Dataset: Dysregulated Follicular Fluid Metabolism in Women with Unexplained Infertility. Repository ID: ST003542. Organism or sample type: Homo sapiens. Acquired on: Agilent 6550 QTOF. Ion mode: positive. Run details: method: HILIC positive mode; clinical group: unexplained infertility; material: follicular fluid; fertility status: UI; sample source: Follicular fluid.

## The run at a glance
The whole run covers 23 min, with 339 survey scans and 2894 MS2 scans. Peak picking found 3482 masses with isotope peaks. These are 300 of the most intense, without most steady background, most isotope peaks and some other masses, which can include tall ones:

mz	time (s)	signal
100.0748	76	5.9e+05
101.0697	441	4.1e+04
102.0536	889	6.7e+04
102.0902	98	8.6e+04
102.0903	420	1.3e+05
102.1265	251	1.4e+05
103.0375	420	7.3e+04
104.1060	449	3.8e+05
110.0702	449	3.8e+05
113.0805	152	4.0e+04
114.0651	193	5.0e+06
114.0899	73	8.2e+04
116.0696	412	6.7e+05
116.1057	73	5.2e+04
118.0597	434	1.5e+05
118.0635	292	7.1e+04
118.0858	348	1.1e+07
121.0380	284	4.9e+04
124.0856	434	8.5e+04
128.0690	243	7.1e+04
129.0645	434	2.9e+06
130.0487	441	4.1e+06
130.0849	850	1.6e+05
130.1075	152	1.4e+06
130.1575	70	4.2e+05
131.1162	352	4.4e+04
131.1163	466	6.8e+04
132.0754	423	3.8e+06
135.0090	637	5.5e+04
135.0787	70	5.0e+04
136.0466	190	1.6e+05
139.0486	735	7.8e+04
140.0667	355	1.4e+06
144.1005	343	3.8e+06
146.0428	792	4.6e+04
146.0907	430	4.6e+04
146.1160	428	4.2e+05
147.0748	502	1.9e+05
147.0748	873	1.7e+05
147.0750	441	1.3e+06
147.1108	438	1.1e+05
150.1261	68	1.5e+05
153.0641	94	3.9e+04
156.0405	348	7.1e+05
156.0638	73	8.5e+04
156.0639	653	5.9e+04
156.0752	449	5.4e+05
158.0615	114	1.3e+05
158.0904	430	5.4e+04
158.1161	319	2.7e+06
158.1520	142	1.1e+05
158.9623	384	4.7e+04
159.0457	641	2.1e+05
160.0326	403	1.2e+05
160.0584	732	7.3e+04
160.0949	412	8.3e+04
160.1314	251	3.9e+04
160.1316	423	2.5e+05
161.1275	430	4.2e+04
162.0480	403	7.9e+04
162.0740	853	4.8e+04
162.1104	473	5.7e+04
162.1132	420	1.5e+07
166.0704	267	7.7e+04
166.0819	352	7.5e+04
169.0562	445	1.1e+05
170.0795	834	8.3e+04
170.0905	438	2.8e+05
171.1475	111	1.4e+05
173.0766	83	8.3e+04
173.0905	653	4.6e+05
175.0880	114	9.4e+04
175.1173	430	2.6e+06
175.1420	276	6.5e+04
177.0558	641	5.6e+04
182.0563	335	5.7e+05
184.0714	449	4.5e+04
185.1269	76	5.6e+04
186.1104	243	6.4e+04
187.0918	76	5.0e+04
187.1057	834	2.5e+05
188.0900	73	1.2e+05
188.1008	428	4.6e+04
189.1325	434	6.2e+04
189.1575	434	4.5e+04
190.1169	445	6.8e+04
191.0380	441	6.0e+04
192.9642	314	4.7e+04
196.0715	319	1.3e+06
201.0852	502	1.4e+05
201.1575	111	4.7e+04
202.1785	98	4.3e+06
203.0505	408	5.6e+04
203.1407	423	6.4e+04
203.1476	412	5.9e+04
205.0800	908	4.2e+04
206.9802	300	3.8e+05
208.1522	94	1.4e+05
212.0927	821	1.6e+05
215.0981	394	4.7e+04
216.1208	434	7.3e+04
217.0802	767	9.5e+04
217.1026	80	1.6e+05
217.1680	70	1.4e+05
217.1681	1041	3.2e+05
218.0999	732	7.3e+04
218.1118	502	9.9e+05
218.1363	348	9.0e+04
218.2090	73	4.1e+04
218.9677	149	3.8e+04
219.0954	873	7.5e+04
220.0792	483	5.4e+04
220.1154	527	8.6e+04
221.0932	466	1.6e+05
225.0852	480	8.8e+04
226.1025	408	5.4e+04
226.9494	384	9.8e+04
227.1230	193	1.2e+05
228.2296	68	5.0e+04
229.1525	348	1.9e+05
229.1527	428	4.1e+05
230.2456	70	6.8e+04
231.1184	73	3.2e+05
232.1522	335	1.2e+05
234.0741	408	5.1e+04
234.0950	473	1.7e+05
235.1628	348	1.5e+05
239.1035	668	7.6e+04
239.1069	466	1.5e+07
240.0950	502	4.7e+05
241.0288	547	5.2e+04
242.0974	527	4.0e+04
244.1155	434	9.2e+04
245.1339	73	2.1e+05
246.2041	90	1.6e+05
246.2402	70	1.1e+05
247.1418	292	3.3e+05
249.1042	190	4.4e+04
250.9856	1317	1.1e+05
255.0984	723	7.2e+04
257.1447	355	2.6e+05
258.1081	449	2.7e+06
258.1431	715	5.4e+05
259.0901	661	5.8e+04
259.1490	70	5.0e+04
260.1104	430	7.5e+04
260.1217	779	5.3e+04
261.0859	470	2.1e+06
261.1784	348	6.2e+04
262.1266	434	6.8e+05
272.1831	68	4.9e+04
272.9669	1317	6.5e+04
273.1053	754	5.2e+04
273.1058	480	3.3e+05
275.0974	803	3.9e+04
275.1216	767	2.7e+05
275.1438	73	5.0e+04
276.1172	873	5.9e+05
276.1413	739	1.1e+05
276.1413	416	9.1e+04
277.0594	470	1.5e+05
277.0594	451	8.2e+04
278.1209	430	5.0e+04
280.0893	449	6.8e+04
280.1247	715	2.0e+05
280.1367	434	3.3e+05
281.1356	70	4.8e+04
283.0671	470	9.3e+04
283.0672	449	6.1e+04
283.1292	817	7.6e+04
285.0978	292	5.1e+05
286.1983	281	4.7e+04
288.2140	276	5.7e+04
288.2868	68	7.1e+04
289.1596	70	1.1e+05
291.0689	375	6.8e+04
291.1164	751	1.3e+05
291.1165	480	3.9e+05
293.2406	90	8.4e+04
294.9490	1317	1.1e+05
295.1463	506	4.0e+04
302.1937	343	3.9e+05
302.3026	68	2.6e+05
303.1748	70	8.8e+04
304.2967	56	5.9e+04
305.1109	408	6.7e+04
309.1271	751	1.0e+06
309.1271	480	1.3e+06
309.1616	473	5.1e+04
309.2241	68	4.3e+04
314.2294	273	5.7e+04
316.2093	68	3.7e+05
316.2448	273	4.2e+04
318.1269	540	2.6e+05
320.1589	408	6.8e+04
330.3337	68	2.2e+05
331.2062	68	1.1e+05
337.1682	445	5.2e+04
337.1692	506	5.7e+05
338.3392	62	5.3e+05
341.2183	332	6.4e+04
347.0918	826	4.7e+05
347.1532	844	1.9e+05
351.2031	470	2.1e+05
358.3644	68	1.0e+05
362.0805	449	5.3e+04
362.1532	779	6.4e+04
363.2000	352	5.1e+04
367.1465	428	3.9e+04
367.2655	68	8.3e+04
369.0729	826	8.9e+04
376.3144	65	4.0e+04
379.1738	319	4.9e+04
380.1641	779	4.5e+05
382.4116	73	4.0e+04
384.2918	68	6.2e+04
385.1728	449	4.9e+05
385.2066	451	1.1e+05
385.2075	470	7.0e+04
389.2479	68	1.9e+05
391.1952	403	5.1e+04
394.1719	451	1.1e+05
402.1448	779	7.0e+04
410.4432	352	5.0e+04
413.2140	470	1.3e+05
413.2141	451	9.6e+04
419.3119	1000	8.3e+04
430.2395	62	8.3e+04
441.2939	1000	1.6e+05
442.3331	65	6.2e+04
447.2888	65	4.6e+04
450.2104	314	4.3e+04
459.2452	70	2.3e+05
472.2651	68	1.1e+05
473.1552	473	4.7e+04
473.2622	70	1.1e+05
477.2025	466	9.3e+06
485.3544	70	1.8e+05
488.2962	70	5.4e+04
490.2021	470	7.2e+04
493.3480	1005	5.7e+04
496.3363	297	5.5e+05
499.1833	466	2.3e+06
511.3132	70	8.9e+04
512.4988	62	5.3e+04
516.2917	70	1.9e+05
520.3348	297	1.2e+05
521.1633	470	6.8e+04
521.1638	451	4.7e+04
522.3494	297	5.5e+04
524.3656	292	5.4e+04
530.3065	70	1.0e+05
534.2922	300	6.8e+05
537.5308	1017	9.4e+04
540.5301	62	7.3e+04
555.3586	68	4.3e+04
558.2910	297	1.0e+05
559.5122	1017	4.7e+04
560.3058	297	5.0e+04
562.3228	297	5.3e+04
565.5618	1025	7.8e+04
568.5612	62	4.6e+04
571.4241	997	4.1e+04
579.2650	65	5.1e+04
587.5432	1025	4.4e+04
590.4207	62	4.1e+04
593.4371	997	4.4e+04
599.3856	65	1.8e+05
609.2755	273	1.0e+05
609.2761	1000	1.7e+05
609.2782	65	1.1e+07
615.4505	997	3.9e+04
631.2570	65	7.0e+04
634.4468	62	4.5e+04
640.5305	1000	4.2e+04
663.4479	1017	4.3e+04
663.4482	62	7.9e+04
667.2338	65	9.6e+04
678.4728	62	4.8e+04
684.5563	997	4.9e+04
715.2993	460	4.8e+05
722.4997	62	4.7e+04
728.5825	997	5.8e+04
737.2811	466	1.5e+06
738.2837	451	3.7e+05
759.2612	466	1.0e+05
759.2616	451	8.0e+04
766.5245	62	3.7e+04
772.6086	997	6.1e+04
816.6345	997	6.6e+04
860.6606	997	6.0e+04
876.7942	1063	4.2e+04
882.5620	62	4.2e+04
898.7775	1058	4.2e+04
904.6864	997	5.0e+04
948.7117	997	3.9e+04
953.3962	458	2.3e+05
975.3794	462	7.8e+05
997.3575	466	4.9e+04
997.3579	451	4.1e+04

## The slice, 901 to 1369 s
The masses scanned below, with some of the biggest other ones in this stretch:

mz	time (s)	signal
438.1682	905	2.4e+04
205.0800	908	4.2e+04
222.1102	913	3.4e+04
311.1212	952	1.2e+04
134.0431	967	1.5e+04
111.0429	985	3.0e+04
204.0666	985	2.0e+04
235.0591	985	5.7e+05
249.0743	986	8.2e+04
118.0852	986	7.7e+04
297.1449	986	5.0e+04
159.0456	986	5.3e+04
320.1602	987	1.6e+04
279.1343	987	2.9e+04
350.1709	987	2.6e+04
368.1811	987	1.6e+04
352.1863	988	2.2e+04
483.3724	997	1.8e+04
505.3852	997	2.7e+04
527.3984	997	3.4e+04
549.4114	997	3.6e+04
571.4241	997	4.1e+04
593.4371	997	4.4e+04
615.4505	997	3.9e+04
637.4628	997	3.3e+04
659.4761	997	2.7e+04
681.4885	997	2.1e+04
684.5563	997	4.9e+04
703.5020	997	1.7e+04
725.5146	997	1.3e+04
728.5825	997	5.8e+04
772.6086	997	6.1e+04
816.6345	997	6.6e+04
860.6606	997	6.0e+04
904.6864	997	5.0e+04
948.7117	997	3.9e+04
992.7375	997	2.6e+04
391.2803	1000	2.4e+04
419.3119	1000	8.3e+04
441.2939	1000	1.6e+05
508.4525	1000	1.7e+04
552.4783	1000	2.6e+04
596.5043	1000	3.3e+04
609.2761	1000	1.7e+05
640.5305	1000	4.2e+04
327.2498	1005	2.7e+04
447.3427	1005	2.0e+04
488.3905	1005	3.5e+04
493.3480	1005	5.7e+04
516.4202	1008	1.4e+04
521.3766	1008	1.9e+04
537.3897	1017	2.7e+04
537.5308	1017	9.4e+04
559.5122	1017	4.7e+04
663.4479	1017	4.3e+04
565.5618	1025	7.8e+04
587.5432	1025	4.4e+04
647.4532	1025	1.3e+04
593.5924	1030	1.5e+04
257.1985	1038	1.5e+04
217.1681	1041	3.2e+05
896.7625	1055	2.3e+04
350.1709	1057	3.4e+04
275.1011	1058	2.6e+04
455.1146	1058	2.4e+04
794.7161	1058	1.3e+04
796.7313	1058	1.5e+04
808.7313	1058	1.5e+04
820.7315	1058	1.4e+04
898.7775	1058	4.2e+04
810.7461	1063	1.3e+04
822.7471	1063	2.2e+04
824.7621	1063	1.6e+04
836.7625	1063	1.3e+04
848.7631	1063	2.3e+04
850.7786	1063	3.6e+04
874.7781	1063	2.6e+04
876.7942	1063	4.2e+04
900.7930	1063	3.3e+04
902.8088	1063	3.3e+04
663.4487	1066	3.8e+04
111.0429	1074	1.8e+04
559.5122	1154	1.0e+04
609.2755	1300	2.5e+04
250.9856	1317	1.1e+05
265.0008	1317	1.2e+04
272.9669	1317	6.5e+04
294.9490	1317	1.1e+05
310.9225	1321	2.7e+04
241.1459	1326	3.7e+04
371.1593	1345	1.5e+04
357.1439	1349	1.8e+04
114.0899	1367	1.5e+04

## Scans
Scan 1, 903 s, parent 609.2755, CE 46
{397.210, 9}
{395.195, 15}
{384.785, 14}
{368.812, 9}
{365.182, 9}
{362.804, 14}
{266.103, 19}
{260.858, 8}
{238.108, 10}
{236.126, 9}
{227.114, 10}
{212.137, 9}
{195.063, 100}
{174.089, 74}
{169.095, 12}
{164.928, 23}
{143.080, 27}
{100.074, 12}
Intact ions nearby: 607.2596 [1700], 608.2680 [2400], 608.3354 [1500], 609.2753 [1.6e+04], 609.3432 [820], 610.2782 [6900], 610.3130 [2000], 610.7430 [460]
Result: Tentatively Reserpine, COC(=O)C1C2CC3c4[nH]c5cc(OC)ccc5c4CCN3CC2CC(OC(=O)c2cc(OC)c(OC)c(OC)c2)C1OC (C33H40N2O9, [M+H]+).
Chance of each structure for C33H40N2O9 [M+H]+: Reserpine, COC(=O)C1C2CC3c4[nH]c5cc(OC)ccc5c4CCN3CC2CC(OC(=O)c2cc(OC)c(OC)c(OC)c2)C1OC, p=0.61; Methoserpidine, COC(=O)C1C2CC3c4[nH]c5ccc(OC)cc5c4CCN3CC2CC(OC(=O)c2cc(OC)c(OC)c(OC)c2)C1OC, p=0.12; none of these, p=0.27
Peak assignments: 100.074: C5H10NO+; 143.080: C6H11N2O2+; 169.095: C8H13N2O2+; 174.089: C11H12NO+; 195.063: C10H11O4+; 236.126: C13H18NO3+; 238.108: C15H14N2O+•; 266.103: C16H14N2O2+•; 365.182: C22H25N2O3+; 397.210: C23H29N2O4+

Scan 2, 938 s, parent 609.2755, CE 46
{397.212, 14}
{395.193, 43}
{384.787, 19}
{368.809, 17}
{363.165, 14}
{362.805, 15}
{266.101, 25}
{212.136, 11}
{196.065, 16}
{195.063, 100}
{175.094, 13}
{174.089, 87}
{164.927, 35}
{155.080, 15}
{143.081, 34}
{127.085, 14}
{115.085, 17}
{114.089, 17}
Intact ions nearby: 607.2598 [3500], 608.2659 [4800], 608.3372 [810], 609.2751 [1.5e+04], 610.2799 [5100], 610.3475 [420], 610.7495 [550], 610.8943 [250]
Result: Tentatively Reserpine, COC(=O)C1C2CC3c4[nH]c5cc(OC)ccc5c4CCN3CC2CC(OC(=O)c2cc(OC)c(OC)c(OC)c2)C1OC (C33H40N2O9, [M+H]+).
Chance of each structure for C33H40N2O9 [M+H]+: Reserpine, COC(=O)C1C2CC3c4[nH]c5cc(OC)ccc5c4CCN3CC2CC(OC(=O)c2cc(OC)c(OC)c(OC)c2)C1OC, p=0.61; Methoserpidine, COC(=O)C1C2CC3c4[nH]c5ccc(OC)cc5c4CCN3CC2CC(OC(=O)c2cc(OC)c(OC)c(OC)c2)C1OC, p=0.12; none of these, p=0.27
Peak assignments: 115.085: C5H11N2O+; 143.081: C6H11N2O2+; 155.080: C7H11N2O2+; 174.089: C11H12NO+; 195.063: C10H11O4+; 266.101: C13H16NO5+; 363.165: C19H25NO6+•; 395.193: C23H27N2O4+; 397.212: C28H29O2+

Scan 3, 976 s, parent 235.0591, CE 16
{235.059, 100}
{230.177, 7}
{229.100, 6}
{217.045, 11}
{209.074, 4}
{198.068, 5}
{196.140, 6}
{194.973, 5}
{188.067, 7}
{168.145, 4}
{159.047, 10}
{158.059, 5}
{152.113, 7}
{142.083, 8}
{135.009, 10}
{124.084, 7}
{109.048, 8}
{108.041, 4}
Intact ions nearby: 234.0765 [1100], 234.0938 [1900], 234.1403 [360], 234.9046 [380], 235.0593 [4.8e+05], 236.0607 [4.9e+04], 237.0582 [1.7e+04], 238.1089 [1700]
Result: Low-mass fragments fit 109.048 C3H9O4+.

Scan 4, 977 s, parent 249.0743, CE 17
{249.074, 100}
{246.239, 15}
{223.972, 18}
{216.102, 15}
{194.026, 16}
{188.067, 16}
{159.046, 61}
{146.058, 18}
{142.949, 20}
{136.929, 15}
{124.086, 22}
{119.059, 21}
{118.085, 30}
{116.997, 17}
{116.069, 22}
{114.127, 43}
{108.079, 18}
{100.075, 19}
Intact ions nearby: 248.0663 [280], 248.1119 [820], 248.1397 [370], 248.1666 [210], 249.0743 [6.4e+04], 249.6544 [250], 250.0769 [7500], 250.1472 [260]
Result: Low-mass fragments fit 124.086 C6H10N3+, 119.059 C7H7N2+, 118.085 C5H12NO2+, 116.069 C5H10NO2+.

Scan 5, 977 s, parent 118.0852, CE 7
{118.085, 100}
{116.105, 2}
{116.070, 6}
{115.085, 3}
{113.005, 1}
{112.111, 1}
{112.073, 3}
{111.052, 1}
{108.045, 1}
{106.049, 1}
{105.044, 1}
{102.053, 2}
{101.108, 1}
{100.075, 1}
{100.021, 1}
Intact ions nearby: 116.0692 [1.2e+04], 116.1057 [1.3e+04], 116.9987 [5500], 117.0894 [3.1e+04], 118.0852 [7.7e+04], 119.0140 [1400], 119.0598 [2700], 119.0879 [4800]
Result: Composition C5H12NO2+; not identified further.

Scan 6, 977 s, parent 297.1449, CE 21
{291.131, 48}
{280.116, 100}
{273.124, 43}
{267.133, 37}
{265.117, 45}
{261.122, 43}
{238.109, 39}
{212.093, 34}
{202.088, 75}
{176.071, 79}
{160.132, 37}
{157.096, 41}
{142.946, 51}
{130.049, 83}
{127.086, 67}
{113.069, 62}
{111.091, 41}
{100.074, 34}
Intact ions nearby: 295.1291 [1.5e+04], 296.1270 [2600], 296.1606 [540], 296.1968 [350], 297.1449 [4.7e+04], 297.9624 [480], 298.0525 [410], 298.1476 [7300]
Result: Mass differences fit CH4O to 265.117. Low-mass fragments fit 130.049 C5H8NO3+, 127.086 C6H11N2O+, 111.091 C6H11N2+.

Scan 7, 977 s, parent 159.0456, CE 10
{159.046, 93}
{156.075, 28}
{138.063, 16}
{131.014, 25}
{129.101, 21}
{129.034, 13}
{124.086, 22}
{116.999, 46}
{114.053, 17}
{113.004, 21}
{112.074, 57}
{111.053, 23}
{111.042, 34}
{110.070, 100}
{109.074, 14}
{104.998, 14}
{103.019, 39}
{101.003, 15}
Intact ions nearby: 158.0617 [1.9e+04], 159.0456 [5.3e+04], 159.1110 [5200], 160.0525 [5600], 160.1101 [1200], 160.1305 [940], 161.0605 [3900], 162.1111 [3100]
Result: Mass differences fit C2H4 to 131.014, C3H6 to 116.999, C2H6O to 113.004, CH4S to 111.042. Low-mass fragments fit 110.070 C5H8N3+. Often a marker: 110.070 (histidine immonium); isomers are possible.

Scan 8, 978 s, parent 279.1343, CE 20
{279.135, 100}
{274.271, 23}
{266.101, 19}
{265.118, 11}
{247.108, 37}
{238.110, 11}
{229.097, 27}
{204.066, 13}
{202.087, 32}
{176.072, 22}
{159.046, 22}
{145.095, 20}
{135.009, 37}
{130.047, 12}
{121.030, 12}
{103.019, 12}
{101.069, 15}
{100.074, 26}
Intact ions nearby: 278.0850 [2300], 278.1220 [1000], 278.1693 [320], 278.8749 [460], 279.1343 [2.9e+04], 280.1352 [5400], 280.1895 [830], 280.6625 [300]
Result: Mass differences fit CH4O to 247.108. Low-mass fragments fit 101.069 C4H9N2O+.

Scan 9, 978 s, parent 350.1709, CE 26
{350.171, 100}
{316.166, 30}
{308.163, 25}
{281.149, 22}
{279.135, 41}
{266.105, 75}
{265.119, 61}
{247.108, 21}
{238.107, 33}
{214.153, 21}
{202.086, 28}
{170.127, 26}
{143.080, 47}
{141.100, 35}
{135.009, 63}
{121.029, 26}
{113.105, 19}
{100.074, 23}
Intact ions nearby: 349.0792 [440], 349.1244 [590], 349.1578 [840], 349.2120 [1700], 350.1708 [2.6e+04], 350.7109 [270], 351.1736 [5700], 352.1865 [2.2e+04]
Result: Low-mass fragments fit 143.080 C6H11N2O2+, 113.105 C6H13N2+.

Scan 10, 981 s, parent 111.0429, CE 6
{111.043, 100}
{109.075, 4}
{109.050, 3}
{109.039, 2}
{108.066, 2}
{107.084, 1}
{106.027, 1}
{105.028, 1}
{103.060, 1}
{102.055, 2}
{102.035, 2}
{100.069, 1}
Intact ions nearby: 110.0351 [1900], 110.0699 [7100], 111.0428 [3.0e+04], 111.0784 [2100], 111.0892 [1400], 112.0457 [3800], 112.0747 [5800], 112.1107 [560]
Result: Tentative composition C6H7O2+. Possibly formed in the source.

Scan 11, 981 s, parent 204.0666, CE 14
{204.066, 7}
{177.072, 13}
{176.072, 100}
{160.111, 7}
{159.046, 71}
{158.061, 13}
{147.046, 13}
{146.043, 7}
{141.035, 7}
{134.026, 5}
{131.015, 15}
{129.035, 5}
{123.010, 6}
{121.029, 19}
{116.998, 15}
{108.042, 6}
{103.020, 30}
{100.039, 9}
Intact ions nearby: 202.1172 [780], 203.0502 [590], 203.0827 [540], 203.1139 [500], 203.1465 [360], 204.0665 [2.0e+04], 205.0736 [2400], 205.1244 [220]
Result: Tentative formulas, best first: C8H14NO3S+ 0.62. If C8H14NO3S+: assigned ions: 176.072 C7H14NO2S+, 159.046 C7H11O2S+, 147.046 C6H11O2S+, 134.026 C4H8NO2S+, 131.015 C5H7O2S+, 123.010 C3H7O3S+, 103.020 C4H7OS+, 100.039 C4H6NO2+. Mass differences fit CO to 176.072, CH3NO to 159.046, CH2O2 to 158.061.

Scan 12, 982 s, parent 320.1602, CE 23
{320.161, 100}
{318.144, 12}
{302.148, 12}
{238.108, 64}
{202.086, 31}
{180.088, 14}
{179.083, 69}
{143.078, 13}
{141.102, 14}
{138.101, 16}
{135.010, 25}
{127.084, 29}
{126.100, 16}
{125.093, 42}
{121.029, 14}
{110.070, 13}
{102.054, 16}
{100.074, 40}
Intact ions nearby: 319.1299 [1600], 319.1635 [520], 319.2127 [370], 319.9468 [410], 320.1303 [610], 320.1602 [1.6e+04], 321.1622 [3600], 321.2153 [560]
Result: Mass differences fit H2O to 302.148. Low-mass fragments fit 138.101 C7H12N3+, 110.070 C5H8N3+, 102.054 C4H8NO2+. Often a marker: 110.070 (histidine immonium); isomers are possible.

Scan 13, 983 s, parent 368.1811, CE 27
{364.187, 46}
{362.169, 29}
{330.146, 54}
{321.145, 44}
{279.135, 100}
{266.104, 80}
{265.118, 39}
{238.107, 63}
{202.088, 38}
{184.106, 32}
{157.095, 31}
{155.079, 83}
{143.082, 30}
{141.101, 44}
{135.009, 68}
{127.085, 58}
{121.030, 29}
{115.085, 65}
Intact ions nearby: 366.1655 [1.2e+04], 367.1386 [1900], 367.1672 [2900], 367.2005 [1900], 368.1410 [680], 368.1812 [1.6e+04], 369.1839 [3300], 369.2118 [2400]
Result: Low-mass fragments fit 115.085 C5H11N2O+.

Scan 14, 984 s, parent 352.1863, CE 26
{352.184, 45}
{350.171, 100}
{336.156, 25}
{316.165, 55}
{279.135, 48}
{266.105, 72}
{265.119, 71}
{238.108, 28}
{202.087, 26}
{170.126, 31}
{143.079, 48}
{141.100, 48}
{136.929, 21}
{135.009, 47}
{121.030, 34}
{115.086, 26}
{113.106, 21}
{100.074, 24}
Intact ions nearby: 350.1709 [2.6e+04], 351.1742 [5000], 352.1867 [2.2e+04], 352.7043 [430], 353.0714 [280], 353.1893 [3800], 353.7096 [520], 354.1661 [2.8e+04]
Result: Mass differences fit 2 H2O to 316.165. Low-mass fragments fit 143.079 C6H11N2O2+, 115.086 C5H11N2O+, 113.106 C6H13N2+.

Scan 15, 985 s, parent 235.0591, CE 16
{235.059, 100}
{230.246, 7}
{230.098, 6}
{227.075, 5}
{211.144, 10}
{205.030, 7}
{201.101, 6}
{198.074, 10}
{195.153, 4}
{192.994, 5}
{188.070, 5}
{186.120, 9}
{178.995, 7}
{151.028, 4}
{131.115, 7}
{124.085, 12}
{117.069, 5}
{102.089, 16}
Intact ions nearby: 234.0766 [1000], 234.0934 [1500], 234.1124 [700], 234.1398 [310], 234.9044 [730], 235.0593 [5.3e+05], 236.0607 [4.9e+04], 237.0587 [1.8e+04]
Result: Low-mass fragments fit 117.069 C9H9+.

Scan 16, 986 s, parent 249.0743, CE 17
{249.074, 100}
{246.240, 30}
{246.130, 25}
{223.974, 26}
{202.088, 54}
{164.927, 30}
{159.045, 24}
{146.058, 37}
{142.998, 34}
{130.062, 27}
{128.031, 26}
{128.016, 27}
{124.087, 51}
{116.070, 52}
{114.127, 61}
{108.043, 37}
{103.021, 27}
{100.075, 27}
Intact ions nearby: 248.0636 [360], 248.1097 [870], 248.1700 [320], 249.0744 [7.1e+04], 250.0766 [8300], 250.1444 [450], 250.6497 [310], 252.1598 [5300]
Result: Low-mass fragments fit 116.070 C5H10NO2+.

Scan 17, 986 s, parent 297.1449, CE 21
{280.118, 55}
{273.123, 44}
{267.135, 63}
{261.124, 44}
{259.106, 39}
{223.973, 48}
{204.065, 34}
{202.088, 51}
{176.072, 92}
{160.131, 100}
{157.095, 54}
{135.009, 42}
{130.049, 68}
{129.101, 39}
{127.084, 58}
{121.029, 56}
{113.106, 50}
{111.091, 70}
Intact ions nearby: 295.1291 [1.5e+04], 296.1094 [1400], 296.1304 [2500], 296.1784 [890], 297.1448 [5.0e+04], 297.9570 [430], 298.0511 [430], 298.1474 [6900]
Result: Mass differences fit NH3 to 280.118, CH2O to 267.135, 2 H2O to 261.124. Low-mass fragments fit 130.049 C5H8NO3+, 129.101 C6H13N2O+, 113.106 C6H13N2+, 111.091 C6H11N2+.

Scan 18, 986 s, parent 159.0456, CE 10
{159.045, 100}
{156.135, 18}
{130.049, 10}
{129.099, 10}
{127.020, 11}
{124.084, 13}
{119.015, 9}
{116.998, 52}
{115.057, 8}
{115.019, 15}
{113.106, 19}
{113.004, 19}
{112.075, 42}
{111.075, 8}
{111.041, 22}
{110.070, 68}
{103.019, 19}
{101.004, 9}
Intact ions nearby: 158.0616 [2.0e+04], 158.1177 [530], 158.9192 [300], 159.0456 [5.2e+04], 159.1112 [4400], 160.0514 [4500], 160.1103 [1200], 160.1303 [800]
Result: Mass differences fit CH4O to 127.020, C3H6 to 116.998, C2H6O to 113.004, CH4S to 111.041.

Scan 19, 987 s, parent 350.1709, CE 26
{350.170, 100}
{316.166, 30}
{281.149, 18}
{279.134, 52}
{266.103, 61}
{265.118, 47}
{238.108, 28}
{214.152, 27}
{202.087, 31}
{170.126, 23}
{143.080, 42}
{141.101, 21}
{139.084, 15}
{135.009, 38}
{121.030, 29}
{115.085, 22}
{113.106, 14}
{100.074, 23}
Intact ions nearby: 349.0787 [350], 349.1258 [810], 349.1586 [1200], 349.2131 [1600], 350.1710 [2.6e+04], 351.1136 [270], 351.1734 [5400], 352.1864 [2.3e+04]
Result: Tentative formulas, best first: C14H28N3O5S+ 0.23. Low-mass fragments fit 143.080 C6H11N2O2+, 115.085 C5H11N2O+, 113.106 C6H13N2+.

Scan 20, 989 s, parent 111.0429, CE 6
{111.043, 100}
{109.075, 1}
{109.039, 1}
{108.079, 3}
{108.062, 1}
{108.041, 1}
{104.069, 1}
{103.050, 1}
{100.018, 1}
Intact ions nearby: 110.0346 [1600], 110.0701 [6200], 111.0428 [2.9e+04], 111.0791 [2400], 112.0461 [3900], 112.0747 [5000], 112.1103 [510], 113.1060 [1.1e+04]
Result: Unknown.

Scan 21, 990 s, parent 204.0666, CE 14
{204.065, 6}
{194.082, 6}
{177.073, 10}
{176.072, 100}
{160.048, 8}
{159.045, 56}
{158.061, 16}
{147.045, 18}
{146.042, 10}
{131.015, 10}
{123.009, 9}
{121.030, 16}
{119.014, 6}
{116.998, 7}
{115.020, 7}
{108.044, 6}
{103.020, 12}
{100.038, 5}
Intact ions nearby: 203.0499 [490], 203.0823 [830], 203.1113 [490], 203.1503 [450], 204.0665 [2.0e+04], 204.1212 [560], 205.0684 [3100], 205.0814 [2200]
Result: Mass differences fit CO to 176.072, CH3NO to 159.045, CH2O2 to 158.061. Low-mass fragments fit 108.044 C6H6NO+.

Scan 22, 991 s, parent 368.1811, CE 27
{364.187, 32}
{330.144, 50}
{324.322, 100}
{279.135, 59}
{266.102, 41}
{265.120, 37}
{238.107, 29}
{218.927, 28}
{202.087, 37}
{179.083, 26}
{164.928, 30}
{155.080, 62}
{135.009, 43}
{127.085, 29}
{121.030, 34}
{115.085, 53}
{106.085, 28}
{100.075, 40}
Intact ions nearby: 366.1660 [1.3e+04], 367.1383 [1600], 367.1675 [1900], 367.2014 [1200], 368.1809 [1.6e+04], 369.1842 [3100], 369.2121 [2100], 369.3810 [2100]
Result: Low-mass fragments fit 115.085 C5H11N2O+, 106.085 C4H12NO2+.

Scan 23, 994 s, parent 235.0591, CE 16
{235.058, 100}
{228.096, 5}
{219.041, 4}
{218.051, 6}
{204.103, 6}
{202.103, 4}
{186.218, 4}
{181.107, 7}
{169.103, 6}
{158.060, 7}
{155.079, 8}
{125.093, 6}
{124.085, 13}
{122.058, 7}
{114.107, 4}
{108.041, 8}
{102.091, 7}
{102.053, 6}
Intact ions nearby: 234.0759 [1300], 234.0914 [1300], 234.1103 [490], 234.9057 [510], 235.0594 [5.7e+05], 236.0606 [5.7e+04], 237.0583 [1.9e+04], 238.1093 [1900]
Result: Low-mass fragments fit 124.085 C6H10N3+.

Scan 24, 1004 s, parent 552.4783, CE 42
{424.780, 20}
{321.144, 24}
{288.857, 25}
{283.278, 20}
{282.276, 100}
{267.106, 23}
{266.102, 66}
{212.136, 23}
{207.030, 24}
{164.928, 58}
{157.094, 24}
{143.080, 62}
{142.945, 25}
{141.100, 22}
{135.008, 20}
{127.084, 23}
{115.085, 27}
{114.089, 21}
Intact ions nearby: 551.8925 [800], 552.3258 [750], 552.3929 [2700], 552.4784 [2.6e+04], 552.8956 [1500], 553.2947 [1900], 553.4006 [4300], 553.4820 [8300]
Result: Low-mass fragments fit 143.080 C6H11N2O2+.

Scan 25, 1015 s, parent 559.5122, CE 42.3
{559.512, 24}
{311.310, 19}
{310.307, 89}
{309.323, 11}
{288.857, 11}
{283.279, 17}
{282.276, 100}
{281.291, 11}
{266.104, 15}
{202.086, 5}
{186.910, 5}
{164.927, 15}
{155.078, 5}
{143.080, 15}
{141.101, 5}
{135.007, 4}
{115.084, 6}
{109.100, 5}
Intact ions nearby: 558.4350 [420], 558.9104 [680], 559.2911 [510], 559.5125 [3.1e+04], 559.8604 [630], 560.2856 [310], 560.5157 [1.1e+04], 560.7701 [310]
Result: Likely formula C34H68N2O2 ([M+Na]+, ion C34H68N2NaO2+). This ion alone may not settle the call.
Peak assignments: 109.100: C8H13+; 141.101: C7H13N2O+; 143.080: C6H11N2O2+; 155.078: C5H12N2NaO2+; 281.291: C18H37N2+; 282.276: C18H36NO+; 309.323: C20H41N2+; 310.307: C20H40NO+; 559.512: C34H68N2NaO2+ (precursor)

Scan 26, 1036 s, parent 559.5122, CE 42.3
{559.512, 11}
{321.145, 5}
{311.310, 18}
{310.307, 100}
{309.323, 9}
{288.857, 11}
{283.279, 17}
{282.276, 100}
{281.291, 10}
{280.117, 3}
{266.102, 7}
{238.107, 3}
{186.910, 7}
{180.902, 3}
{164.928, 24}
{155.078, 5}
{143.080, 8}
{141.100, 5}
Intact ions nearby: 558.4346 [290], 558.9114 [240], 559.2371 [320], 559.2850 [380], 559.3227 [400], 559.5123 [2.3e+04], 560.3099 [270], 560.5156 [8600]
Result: Tentative composition C34H68N2NaO2+. This ion alone may not settle the call.
Peak assignments: 141.100: C5H14N2NaO+; 143.080: C6H11N2O2+; 155.078: C5H12N2NaO2+; 282.276: C18H36NO+; 309.323: C20H41N2+; 310.307: C20H40NO+; 559.512: C34H68N2NaO2+ (precursor)

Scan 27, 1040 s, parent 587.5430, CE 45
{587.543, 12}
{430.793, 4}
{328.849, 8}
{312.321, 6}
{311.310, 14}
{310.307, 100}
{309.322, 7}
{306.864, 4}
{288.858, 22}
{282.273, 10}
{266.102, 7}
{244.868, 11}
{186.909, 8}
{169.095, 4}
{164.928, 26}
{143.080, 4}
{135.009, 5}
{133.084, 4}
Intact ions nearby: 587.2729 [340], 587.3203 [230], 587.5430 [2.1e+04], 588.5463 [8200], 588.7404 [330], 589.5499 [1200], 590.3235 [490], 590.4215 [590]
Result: Likely formula C36H72N2O2 ([M+Na]+, ion C36H72N2NaO2+). This ion alone may not settle the call.
Peak assignments: 143.080: C6H11N2O2+; 309.322: C20H41N2+; 310.307: C20H40NO+; 587.543: C36H72N2NaO2+ (precursor)

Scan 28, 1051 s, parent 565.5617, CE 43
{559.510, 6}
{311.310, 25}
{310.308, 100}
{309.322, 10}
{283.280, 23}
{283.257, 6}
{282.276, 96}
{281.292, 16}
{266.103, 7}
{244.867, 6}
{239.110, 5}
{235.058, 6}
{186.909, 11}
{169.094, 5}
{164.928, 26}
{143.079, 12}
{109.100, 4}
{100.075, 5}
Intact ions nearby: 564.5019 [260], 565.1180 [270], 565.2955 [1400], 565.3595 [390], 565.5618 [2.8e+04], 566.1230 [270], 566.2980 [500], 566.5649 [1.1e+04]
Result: Comes out with scan 27, and together they fit one molecule, C36H72N2O2, as [M+Na]+ there and [M+H]+ here. So this ion is probably C36H73N2O2+.
Chance of each structure for C36H72N2O2 [M+H]+: N-[2-(hexadecanoylamino)ethyl]octadecanamide, CCCCCCCCCCCCCCCCCC(=O)NCCNC(=O)CCCCCCCCCCCCCCC, p=0.23; none of these, p=0.77
Peak assignments: 100.075: C5H10NO+; 109.100: C8H13+; 143.079: C6H11N2O2+; 281.292: C18H37N2+; 282.276: C18H36NO+; 310.308: C20H40NO+

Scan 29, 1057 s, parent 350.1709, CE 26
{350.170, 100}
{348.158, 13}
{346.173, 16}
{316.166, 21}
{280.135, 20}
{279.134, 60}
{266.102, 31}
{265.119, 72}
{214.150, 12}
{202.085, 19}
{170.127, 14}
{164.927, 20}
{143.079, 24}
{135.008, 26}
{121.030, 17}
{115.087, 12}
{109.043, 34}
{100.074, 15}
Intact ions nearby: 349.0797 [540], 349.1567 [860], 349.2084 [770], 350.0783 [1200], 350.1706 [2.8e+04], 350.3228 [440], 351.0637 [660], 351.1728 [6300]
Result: Low-mass fragments fit 170.127 C8H16N3O+, 115.087 C5H11N2O+.

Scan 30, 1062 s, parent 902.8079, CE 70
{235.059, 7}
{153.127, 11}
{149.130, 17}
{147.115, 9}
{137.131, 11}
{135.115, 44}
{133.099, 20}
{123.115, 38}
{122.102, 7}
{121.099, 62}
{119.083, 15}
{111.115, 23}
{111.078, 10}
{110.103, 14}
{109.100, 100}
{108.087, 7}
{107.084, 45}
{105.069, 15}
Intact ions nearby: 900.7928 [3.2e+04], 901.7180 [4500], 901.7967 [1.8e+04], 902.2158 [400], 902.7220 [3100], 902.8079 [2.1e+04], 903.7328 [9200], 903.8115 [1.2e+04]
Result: Tentative composition C57H108NO6+.
Peak assignments: 105.069: C8H9+; 107.084: C8H11+; 109.100: C8H13+; 111.115: C8H15+; 121.099: C9H13+; 123.115: C9H15+; 137.131: C10H17+; 147.115: C11H15+; 153.127: C10H17O+; 235.059: C12H11O5+

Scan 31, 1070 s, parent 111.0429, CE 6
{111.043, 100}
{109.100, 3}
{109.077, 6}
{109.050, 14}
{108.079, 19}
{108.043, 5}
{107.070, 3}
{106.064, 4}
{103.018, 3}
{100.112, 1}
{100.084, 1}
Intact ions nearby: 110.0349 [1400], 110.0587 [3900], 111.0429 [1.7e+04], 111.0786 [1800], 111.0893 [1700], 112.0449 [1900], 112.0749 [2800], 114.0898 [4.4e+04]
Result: Unassigned.

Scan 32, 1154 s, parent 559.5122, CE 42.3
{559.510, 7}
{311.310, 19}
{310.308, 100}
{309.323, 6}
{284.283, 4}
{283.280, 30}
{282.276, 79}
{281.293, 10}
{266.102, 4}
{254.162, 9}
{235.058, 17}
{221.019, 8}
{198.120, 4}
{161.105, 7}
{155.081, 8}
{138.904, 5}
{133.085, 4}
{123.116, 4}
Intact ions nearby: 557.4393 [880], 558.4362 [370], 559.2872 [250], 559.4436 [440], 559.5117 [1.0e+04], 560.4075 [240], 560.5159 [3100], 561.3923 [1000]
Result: Likely formula C34H68N2O2 ([M+Na]+, ion C34H68N2NaO2+). This ion alone may not settle the call.
Peak assignments: 281.293: C18H37N2+; 282.276: C18H36NO+; 309.323: C20H41N2+; 310.308: C20H40NO+; 559.510: C34H68N2NaO2+ (precursor)

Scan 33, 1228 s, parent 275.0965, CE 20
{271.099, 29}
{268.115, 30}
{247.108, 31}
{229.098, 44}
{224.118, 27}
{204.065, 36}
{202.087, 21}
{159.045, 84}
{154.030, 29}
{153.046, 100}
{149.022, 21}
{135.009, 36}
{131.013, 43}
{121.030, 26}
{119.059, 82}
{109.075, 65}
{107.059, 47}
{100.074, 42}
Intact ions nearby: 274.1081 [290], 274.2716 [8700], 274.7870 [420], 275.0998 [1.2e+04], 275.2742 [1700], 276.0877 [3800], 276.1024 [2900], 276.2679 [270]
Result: Low-mass fragments fit 119.059 C7H7N2+, 109.075 C6H9N2+.

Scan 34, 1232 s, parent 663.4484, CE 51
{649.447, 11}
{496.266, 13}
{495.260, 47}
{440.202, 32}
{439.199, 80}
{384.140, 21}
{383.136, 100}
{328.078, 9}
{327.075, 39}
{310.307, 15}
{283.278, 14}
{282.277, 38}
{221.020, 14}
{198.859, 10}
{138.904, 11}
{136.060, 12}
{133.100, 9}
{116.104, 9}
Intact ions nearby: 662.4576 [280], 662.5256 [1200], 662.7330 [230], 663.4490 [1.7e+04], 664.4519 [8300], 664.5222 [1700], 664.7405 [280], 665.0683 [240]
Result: Composition C42H64O4P+; not identified further. Class: Organic phosphoric acids and derivatives.
Chance of each structure for C42H63O4P [M+H]+: Tris(2,4-di-tert-butylphenyl)phosphate, CC(C)(C)c1ccc(OP(=O)(Oc2ccc(C(C)(C)C)cc2C(C)(C)C)Oc2ccc(C(C)(C)C)cc2C(C)(C)C)c(C(C)(C)C)c1, p=0.14; none of these, p=0.86
Peak assignments: 133.100: C10H13+; 327.075: C18H16O4P+; 383.136: C22H24O4P+; 439.199: C26H32O4P+; 495.260: C30H40O4P+

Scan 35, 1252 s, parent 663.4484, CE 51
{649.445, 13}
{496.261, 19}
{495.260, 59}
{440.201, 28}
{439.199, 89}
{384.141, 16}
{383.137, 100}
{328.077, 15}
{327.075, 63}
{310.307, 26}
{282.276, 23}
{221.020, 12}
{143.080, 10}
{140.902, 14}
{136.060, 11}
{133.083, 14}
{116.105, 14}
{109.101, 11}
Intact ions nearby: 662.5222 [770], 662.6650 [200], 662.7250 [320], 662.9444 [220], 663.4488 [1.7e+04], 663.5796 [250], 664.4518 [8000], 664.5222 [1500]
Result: Composition C42H64O4P+; not identified further. Class: Organic phosphoric acids and derivatives.
Chance of each structure for C42H63O4P [M+H]+: Tris(2,4-di-tert-butylphenyl)phosphate, CC(C)(C)c1ccc(OP(=O)(Oc2ccc(C(C)(C)C)cc2C(C)(C)C)Oc2ccc(C(C)(C)C)cc2C(C)(C)C)c(C(C)(C)C)c1, p=0.14; none of these, p=0.86
Peak assignments: 109.101: C8H13+; 327.075: C18H16O4P+; 383.137: C22H24O4P+; 439.199: C26H32O4P+; 495.260: C30H40O4P+

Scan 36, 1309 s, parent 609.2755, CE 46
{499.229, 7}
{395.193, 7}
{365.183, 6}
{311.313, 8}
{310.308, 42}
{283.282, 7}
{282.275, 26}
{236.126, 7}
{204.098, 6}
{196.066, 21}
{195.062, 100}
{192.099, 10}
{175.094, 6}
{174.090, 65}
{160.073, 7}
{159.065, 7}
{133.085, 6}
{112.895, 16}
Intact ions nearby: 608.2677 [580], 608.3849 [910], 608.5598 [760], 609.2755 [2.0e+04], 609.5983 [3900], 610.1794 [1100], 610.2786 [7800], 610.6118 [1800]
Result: Composition C33H41N2O9+; not identified further.

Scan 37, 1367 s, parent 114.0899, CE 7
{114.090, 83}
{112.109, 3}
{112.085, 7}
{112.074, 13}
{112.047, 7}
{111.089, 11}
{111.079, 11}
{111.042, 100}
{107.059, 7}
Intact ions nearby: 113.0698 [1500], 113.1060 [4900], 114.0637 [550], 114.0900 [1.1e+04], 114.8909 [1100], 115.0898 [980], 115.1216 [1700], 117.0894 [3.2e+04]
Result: Tentative composition C6H12NO+. Possibly formed in the source.

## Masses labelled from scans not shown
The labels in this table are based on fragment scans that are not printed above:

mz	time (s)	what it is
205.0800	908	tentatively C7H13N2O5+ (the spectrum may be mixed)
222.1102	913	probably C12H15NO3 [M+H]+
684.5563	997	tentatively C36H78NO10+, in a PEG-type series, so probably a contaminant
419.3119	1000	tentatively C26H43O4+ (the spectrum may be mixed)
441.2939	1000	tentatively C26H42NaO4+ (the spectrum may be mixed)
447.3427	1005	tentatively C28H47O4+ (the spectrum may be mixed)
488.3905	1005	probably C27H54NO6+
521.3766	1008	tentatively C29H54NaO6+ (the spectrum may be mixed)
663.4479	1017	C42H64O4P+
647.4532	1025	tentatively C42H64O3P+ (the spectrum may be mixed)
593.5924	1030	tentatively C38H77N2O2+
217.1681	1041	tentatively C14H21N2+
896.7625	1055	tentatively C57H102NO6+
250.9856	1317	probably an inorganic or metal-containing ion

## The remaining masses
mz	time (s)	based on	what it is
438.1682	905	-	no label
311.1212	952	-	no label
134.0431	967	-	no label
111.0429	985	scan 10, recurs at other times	tentatively C6H7O2+ (perhaps background, or a peak's tail)
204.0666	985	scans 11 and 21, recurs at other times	no label (perhaps background, or a peak's tail)
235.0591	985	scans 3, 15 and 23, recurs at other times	no label (perhaps background, or a peak's tail)
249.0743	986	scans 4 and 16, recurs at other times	no label (perhaps background, or a peak's tail)
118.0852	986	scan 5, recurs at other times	probably C5H12NO2+ (perhaps background, or a peak's tail)
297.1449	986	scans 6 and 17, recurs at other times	no label (perhaps background, or a peak's tail)
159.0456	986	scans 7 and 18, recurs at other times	no label (perhaps background, or a peak's tail)
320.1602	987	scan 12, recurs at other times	no label (perhaps background, or a peak's tail)
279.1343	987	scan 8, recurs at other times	no label (perhaps background, or a peak's tail)
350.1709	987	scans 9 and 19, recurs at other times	no label (perhaps background, or a peak's tail)
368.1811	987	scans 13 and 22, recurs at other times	no label (perhaps background, or a peak's tail)
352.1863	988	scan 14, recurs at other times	no label (perhaps background, or a peak's tail)
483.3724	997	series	probably a PEG-type polymer or detergent, in a series 44.026 Da apart in neutral mass
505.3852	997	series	probably a PEG-type polymer or detergent, in a series 44.026 Da apart in neutral mass
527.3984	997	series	probably a PEG-type polymer or detergent, in a series 44.026 Da apart in neutral mass
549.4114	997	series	probably a PEG-type polymer or detergent, in a series 44.026 Da apart in neutral mass
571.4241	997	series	probably a PEG-type polymer or detergent, in a series 44.026 Da apart in neutral mass
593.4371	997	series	probably a PEG-type polymer or detergent, in a series 44.026 Da apart in neutral mass
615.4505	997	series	probably a PEG-type polymer or detergent, in a series 44.026 Da apart in neutral mass
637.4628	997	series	probably a PEG-type polymer or detergent, in a series 44.026 Da apart in neutral mass
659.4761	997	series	probably a PEG-type polymer or detergent, in a series 44.026 Da apart in neutral mass
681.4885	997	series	probably a PEG-type polymer or detergent, in a series 44.026 Da apart in neutral mass
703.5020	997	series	probably a PEG-type polymer or detergent, in a series 44.026 Da apart in neutral mass
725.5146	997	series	probably a PEG-type polymer or detergent, in a series 44.026 Da apart in neutral mass
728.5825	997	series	probably a PEG-type polymer or detergent, in a series 44.026 Da apart in neutral mass
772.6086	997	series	probably a PEG-type polymer or detergent, in a series 44.026 Da apart in neutral mass
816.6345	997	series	probably a PEG-type polymer or detergent, in a series 44.026 Da apart in neutral mass
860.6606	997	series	probably a PEG-type polymer or detergent, in a series 44.026 Da apart in neutral mass
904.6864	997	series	probably a PEG-type polymer or detergent, in a series 44.026 Da apart in neutral mass
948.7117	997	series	probably a PEG-type polymer or detergent, in a series 44.026 Da apart in neutral mass
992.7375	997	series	probably a PEG-type polymer or detergent, in a series 44.026 Da apart in neutral mass
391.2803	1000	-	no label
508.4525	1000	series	probably a PEG-type polymer or detergent, in a series 44.026 Da apart in neutral mass
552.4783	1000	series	probably a PEG-type polymer or detergent, in a series 44.026 Da apart in neutral mass
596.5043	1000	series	probably a PEG-type polymer or detergent, in a series 44.026 Da apart in neutral mass
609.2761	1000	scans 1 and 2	tentatively Reserpine, C33H40N2O9 [M+H]+, often an added standard
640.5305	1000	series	probably a PEG-type polymer or detergent, in a series 44.026 Da apart in neutral mass
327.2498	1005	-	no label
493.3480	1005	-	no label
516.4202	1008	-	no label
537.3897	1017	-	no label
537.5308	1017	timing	probably [M+H]+ of the molecule that gives 559.5122 (C34H68N2O2)
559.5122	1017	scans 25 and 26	probably C34H68N2O2 [M+Na]+
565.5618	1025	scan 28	probably C36H72N2O2 [M+H]+
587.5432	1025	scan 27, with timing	probably [M+Na]+ of the molecule that gives 565.5618 (C36H72N2O2)
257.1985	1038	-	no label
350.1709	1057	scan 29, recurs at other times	no label (perhaps background, or a peak's tail)
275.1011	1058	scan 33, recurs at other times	no label (perhaps background, or a peak's tail)
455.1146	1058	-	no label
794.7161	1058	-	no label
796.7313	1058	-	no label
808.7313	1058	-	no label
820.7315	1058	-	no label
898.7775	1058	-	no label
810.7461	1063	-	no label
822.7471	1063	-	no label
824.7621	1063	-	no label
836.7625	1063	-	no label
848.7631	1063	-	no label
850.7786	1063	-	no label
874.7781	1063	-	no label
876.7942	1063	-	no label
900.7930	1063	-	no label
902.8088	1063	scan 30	tentatively C57H108NO6+
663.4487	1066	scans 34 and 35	C42H64O4P+
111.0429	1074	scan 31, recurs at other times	no label (perhaps background, or a peak's tail)
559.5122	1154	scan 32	probably C34H68N2O2 [M+Na]+
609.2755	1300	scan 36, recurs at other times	probably C33H41N2O9+ (perhaps background, or a peak's tail)
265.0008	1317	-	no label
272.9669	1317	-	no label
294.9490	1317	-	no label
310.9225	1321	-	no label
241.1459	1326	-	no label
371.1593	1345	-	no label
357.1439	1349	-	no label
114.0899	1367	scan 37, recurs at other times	tentatively C6H12NO+ (perhaps background, or a peak's tail)

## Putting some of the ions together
- At 1017 s, 2 masses probably come from one molecule, C34H68N2O2: 559.5122 [M+Na]+ and 537.5308 [M+H]+.
- At 1025 s, 2 masses probably come from one molecule, C36H72N2O2: 565.5618 [M+H]+ and 587.5432 [M+Na]+.